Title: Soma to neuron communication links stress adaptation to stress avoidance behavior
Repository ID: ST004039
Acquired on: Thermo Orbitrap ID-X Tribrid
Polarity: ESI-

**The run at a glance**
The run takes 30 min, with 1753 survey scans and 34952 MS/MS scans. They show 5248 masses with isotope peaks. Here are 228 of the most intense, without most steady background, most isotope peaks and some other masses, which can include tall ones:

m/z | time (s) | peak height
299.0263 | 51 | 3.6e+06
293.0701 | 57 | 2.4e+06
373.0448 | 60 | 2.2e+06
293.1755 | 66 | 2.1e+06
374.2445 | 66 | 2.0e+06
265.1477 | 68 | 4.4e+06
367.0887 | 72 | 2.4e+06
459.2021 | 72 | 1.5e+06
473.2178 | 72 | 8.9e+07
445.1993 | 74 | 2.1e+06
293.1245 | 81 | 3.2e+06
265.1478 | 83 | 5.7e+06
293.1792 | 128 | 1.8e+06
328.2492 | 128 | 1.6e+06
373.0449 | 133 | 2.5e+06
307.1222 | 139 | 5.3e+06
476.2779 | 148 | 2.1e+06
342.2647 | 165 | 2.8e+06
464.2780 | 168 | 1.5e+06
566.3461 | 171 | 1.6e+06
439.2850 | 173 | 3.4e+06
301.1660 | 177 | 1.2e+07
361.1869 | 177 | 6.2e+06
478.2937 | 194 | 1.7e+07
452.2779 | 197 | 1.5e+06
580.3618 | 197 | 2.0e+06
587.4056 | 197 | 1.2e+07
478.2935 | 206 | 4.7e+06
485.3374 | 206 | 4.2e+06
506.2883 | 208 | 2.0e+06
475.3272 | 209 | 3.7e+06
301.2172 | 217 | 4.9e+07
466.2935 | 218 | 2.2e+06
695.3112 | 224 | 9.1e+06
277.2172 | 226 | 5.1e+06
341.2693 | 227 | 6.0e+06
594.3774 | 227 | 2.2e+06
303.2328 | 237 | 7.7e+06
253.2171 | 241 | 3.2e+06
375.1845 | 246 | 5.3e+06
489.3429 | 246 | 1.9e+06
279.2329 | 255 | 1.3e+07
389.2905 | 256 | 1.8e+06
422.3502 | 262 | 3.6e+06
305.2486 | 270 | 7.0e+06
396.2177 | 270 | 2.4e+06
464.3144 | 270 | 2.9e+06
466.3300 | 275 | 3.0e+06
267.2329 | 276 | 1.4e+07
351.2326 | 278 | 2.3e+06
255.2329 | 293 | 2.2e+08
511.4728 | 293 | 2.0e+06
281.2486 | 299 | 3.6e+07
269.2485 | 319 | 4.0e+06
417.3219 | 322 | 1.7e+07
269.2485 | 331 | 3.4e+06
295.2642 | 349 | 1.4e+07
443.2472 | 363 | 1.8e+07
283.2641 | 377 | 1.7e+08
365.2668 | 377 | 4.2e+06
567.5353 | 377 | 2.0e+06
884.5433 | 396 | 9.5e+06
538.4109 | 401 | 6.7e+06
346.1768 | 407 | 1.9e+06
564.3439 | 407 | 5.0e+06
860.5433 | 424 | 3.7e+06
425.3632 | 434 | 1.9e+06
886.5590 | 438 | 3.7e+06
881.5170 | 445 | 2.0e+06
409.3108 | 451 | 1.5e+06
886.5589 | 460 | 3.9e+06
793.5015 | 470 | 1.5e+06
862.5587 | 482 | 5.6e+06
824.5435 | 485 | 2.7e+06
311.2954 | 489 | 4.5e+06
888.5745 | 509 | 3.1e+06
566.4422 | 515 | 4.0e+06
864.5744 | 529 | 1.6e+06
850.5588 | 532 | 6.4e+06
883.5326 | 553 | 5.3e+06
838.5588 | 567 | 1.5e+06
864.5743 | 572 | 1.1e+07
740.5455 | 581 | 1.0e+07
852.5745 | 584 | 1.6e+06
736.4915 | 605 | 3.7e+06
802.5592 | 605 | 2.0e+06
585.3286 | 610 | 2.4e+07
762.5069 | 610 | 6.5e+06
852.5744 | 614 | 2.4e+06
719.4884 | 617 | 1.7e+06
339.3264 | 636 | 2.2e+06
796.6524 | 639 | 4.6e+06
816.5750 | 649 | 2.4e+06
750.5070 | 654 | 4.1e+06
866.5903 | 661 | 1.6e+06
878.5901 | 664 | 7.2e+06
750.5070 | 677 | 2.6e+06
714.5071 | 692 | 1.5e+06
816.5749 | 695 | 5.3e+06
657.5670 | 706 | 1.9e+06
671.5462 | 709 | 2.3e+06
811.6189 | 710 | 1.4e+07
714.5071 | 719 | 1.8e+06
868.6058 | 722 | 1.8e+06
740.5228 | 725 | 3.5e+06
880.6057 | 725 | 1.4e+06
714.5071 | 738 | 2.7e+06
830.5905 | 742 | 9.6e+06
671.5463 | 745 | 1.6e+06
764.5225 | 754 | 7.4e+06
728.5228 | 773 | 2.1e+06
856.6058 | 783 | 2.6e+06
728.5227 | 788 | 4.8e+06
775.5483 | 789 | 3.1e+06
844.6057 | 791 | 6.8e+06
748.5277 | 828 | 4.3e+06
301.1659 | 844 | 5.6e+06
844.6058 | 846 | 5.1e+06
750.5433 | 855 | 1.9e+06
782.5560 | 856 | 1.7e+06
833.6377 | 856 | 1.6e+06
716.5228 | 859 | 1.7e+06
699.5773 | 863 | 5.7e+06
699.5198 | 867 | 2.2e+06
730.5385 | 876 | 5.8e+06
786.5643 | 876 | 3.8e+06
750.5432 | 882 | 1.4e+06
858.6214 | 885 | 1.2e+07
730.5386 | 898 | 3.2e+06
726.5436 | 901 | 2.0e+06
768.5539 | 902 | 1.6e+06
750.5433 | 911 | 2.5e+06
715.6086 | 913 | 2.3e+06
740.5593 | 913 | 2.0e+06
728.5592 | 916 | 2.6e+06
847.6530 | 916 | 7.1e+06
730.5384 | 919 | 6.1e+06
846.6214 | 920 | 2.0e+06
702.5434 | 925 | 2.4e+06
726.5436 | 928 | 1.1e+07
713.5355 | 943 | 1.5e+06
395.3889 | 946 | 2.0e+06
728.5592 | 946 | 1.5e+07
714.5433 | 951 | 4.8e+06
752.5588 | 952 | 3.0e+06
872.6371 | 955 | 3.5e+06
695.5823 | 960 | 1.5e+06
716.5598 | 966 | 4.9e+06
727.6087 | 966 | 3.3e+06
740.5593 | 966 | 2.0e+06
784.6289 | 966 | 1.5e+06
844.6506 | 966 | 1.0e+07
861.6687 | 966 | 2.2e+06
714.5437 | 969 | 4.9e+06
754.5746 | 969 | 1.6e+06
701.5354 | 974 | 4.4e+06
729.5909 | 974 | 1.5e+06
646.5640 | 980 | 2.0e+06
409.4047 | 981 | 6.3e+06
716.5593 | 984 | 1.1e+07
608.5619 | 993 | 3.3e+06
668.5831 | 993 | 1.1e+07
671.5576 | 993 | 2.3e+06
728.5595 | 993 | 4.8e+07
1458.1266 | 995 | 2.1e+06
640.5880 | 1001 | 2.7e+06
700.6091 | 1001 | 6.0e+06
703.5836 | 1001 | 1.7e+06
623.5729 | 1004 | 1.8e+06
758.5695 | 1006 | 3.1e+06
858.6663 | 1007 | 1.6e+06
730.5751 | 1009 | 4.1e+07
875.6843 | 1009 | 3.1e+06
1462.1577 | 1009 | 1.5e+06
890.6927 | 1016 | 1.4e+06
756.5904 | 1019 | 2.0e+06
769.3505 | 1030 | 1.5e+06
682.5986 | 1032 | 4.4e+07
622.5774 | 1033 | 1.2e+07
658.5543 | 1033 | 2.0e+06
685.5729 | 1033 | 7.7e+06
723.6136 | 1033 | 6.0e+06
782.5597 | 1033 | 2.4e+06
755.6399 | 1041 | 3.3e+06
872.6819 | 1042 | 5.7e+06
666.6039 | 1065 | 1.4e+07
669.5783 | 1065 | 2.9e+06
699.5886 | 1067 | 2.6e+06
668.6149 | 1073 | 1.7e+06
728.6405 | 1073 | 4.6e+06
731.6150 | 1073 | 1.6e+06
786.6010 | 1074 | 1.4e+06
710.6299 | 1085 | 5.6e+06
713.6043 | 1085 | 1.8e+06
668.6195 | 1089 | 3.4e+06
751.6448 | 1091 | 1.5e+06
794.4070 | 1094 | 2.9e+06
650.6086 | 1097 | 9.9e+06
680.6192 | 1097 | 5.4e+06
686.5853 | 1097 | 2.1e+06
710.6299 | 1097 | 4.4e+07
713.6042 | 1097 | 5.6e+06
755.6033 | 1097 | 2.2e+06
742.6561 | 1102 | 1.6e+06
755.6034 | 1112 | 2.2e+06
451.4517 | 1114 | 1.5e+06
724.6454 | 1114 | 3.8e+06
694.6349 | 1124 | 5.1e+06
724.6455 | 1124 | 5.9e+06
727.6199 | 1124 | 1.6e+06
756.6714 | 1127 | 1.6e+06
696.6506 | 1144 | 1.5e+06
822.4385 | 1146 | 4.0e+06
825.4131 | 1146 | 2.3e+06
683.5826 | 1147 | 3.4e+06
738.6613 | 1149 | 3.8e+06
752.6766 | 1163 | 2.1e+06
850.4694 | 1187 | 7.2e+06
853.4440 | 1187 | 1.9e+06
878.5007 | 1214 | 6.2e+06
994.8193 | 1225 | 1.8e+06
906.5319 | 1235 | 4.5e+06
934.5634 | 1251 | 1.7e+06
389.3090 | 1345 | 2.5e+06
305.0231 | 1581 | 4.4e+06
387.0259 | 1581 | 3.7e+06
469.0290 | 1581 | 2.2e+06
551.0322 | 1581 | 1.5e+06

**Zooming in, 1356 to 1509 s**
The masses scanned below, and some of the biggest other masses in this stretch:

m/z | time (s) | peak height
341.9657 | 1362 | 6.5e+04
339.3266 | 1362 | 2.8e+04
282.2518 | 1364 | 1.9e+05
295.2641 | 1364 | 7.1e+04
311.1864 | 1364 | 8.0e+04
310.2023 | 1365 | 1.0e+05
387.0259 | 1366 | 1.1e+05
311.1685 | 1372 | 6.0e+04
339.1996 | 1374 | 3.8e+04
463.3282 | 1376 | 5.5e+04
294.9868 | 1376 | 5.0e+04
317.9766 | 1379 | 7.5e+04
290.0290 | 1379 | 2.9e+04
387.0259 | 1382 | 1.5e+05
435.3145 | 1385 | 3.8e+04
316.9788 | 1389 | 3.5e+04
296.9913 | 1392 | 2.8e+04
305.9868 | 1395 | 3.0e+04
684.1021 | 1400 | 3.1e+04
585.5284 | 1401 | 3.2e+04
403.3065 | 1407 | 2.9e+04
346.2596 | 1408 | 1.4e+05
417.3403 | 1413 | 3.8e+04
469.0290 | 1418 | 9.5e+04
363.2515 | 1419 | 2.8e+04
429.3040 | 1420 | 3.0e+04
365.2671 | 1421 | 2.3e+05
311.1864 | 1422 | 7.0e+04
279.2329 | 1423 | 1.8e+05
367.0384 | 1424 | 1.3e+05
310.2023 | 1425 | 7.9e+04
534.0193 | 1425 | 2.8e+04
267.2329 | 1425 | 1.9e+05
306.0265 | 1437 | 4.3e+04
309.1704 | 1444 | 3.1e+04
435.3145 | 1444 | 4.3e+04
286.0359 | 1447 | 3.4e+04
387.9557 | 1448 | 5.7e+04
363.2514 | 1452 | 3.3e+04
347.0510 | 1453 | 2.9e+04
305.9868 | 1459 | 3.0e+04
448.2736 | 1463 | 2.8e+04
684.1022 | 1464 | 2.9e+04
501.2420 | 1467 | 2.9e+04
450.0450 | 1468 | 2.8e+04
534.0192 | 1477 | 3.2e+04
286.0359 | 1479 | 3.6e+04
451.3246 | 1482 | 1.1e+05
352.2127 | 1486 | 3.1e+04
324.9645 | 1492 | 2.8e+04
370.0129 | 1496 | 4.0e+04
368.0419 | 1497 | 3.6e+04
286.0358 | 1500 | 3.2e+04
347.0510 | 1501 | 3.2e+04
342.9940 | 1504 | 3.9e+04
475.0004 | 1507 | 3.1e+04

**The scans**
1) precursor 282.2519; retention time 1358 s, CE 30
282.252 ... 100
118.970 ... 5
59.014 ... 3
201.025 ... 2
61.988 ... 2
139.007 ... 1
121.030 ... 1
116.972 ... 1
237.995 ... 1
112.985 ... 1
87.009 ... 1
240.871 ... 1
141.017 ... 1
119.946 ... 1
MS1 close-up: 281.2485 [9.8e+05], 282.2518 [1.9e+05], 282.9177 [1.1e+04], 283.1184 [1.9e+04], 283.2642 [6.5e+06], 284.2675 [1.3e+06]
No annotation.

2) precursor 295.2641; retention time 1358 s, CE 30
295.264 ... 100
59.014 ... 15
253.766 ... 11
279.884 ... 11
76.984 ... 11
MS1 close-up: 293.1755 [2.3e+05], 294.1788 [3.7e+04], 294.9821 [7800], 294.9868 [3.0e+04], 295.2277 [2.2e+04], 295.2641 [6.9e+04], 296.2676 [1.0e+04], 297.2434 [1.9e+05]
Tentative composition C19H35O2-. This scan alone may not settle the call. The spectrum may be mixed.

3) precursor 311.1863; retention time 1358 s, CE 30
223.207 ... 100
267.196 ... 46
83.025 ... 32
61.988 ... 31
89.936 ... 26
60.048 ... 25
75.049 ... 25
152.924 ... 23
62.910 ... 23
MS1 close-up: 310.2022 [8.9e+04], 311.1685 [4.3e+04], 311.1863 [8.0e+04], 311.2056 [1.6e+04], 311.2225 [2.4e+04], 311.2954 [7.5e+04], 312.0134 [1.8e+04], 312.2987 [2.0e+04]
Tentative composition C17H27O5-. This scan alone may not settle the call. The spectrum may be mixed.

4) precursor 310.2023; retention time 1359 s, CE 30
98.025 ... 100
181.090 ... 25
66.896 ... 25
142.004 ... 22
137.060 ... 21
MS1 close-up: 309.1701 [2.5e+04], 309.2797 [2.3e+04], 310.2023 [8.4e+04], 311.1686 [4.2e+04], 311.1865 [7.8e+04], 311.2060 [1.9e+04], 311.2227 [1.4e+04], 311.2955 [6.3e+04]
Tentative composition C17H28NO4-. Estimated probability 0.64.
Fragment ions: 98.025 = C4H4NO2- | 137.060 = C8H9O2-

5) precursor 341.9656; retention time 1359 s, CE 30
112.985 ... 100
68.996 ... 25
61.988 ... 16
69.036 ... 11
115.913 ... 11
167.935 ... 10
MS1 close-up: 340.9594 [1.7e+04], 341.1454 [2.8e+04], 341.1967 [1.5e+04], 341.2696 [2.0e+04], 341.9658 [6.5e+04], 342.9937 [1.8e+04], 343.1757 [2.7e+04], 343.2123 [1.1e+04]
Reads as inorganic or metal-containing ion. This scan alone may not settle the call. Estimated probability 0.78. The spectrum may be mixed.

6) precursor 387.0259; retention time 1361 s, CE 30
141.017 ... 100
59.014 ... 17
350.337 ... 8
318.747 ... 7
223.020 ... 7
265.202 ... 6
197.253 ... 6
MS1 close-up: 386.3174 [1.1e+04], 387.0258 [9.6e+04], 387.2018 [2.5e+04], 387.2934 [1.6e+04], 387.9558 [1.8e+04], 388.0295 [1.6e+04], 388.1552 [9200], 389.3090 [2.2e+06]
Likely salt cluster ion: C10H15O10Na4-. Estimated probability 0.86.

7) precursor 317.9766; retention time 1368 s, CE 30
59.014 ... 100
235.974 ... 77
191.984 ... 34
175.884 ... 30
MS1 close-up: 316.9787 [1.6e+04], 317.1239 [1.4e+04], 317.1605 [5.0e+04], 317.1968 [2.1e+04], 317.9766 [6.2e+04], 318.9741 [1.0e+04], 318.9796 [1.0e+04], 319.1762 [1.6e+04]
Likely salt cluster ion: C6H11NO8PNaK-. This scan alone may not settle the call. Estimated probability 0.93.

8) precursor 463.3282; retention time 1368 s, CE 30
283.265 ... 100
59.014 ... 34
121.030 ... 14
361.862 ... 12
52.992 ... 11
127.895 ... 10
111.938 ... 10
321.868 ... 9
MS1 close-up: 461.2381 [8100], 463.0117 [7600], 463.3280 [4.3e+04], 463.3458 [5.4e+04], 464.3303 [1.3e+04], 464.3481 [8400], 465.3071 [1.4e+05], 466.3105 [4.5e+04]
Tentative composition C24H47O8-. This ion alone may not settle the call. Estimated probability 0.50. The spectrum may be mixed.
Fragment ions: 59.014 = C2H3O2- | 121.030 = C7H5O2- | 283.265 = C18H35O2-

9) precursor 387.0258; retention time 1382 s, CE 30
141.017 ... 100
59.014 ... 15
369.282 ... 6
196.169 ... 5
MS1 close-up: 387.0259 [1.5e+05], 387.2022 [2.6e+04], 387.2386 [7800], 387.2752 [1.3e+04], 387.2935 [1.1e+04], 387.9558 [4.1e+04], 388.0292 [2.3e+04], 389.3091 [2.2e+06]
Likely salt cluster ion: C10H15O10Na4-. Estimated probability 0.83.

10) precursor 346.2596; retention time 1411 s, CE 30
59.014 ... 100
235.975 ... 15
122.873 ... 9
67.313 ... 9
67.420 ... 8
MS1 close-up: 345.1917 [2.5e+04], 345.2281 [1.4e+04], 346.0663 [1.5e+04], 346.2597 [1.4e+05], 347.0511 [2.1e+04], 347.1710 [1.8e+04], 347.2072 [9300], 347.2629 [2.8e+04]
Ion formula C18H36NO5-; adduct and structure open. Estimated probability 0.96.
Fragment ions: 59.014 = C2H3O2-

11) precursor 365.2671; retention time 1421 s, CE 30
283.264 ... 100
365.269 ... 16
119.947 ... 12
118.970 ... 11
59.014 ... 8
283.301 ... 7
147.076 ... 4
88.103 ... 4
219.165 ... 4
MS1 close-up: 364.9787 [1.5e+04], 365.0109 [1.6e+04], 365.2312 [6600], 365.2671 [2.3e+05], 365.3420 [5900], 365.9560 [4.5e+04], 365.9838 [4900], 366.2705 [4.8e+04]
Tentative composition C20H38NaO4-. This ion alone may not settle the call. Estimated probability 0.73.
Fragment ions: 59.014 = C2H3O2- | 283.264 = C18H35O2- (loss of C2H3NaO2) | 365.269 = C20H38NaO4- (precursor)

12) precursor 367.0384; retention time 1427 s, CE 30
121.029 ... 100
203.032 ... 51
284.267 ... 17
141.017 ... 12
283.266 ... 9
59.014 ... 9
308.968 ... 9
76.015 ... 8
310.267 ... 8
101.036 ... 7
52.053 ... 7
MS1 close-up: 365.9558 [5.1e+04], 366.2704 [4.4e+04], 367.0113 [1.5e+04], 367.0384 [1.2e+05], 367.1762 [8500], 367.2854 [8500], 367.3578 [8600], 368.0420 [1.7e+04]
Unassigned.

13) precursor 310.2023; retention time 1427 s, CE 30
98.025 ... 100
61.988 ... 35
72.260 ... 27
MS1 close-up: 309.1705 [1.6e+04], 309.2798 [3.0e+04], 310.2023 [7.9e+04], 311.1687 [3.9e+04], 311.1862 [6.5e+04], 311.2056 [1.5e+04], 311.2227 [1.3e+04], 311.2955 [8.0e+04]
Tentative composition C17H28NO4-. This scan alone may not settle the call. Estimated probability 0.80.
Fragment ions: 98.025 = C4H4NO2-

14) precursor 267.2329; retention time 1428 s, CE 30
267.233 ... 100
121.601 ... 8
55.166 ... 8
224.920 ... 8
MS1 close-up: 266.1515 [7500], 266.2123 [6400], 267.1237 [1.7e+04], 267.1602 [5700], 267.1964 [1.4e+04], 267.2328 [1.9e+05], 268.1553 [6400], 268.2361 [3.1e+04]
Tentative composition C17H31O2-. This scan alone may not settle the call.

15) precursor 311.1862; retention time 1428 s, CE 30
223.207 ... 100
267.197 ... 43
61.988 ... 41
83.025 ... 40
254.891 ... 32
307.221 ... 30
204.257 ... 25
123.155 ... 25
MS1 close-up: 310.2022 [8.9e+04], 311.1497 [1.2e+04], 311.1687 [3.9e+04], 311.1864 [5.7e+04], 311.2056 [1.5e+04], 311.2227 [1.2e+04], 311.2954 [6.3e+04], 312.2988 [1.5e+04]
Ion formula C17H27O5-; adduct and structure open. This scan alone may not settle the call. The spectrum may be mixed.

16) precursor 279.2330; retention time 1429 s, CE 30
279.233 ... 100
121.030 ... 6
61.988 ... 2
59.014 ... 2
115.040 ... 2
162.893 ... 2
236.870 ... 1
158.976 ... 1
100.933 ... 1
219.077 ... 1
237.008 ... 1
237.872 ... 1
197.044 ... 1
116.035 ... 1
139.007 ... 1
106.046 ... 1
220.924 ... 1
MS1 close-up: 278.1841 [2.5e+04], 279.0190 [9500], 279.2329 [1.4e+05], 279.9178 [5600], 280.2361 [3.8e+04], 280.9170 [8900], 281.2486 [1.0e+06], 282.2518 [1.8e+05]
Ion formula C18H31O2-; adduct and structure open.

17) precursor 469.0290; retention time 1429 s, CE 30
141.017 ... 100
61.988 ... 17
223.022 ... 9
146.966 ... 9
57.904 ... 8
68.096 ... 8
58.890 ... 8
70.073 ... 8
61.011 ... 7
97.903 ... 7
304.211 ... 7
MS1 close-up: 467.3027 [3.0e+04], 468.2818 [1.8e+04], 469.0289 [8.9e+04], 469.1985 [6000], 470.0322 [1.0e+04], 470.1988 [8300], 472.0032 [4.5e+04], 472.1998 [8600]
Likely salt cluster ion: C12H18O12Na5-. This scan alone may not settle the call. Estimated probability 0.90.

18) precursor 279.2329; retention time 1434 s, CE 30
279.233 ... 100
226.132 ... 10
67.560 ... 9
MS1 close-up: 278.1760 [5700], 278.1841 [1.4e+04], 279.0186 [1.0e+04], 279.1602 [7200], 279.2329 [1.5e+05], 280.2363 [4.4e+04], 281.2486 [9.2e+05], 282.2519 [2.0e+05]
Ion formula C18H31O2-; adduct and structure open. This scan alone may not settle the call.

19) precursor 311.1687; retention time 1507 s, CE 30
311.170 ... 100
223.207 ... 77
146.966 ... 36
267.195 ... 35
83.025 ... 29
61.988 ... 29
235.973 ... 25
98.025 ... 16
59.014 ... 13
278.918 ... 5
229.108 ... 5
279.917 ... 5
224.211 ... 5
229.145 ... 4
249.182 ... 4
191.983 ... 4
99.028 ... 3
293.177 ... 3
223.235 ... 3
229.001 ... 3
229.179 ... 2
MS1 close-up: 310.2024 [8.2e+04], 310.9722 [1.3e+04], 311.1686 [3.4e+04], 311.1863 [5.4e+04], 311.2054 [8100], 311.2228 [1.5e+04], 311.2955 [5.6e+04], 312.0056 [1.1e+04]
No confident match or formula. The spectrum may be mixed.

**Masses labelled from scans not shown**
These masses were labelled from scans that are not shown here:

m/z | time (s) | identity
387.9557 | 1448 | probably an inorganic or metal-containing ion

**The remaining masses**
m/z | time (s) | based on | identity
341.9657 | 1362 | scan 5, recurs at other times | probably an inorganic or metal-containing ion (perhaps background, or a peak's tail)
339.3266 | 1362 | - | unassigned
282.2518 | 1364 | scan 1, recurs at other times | unassigned (perhaps background, or a peak's tail)
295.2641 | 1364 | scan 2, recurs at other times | tentatively C19H35O2- (the spectrum may be mixed) (perhaps background, or a peak's tail)
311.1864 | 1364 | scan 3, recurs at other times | tentatively C17H27O5- (the spectrum may be mixed) (perhaps background, or a peak's tail)
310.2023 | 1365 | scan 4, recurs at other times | tentatively C17H28NO4- (perhaps background, or a peak's tail)
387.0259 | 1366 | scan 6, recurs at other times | probably a salt cluster ion (perhaps background, or a peak's tail)
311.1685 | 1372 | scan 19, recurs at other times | unassigned (perhaps background, or a peak's tail)
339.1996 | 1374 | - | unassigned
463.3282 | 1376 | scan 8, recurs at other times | tentatively C24H47O8- (the spectrum may be mixed) (perhaps background, or a peak's tail)
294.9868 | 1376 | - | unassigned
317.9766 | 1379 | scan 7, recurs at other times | probably a salt cluster ion (perhaps background, or a peak's tail)
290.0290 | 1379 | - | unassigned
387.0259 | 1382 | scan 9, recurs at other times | probably a salt cluster ion (perhaps background, or a peak's tail)
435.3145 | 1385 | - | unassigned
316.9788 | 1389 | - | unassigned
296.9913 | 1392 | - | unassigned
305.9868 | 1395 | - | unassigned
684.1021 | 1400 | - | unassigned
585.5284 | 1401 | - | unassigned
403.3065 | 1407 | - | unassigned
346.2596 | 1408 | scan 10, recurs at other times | C18H36NO5- (perhaps background, or a peak's tail)
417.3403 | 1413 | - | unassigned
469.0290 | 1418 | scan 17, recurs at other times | probably a salt cluster ion (perhaps background, or a peak's tail)
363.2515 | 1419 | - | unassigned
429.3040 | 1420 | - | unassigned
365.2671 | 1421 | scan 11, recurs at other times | tentatively C20H38NaO4- (perhaps background, or a peak's tail)
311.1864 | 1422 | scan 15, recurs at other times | probably C17H27O5- (the spectrum may be mixed) (perhaps background, or a peak's tail)
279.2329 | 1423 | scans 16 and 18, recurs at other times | probably C18H31O2- (perhaps background, or a peak's tail)
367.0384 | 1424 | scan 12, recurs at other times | unassigned (perhaps background, or a peak's tail)
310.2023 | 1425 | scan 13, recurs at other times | tentatively C17H28NO4- (perhaps background, or a peak's tail)
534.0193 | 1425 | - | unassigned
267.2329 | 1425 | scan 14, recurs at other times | tentatively C17H31O2- (perhaps background, or a peak's tail)
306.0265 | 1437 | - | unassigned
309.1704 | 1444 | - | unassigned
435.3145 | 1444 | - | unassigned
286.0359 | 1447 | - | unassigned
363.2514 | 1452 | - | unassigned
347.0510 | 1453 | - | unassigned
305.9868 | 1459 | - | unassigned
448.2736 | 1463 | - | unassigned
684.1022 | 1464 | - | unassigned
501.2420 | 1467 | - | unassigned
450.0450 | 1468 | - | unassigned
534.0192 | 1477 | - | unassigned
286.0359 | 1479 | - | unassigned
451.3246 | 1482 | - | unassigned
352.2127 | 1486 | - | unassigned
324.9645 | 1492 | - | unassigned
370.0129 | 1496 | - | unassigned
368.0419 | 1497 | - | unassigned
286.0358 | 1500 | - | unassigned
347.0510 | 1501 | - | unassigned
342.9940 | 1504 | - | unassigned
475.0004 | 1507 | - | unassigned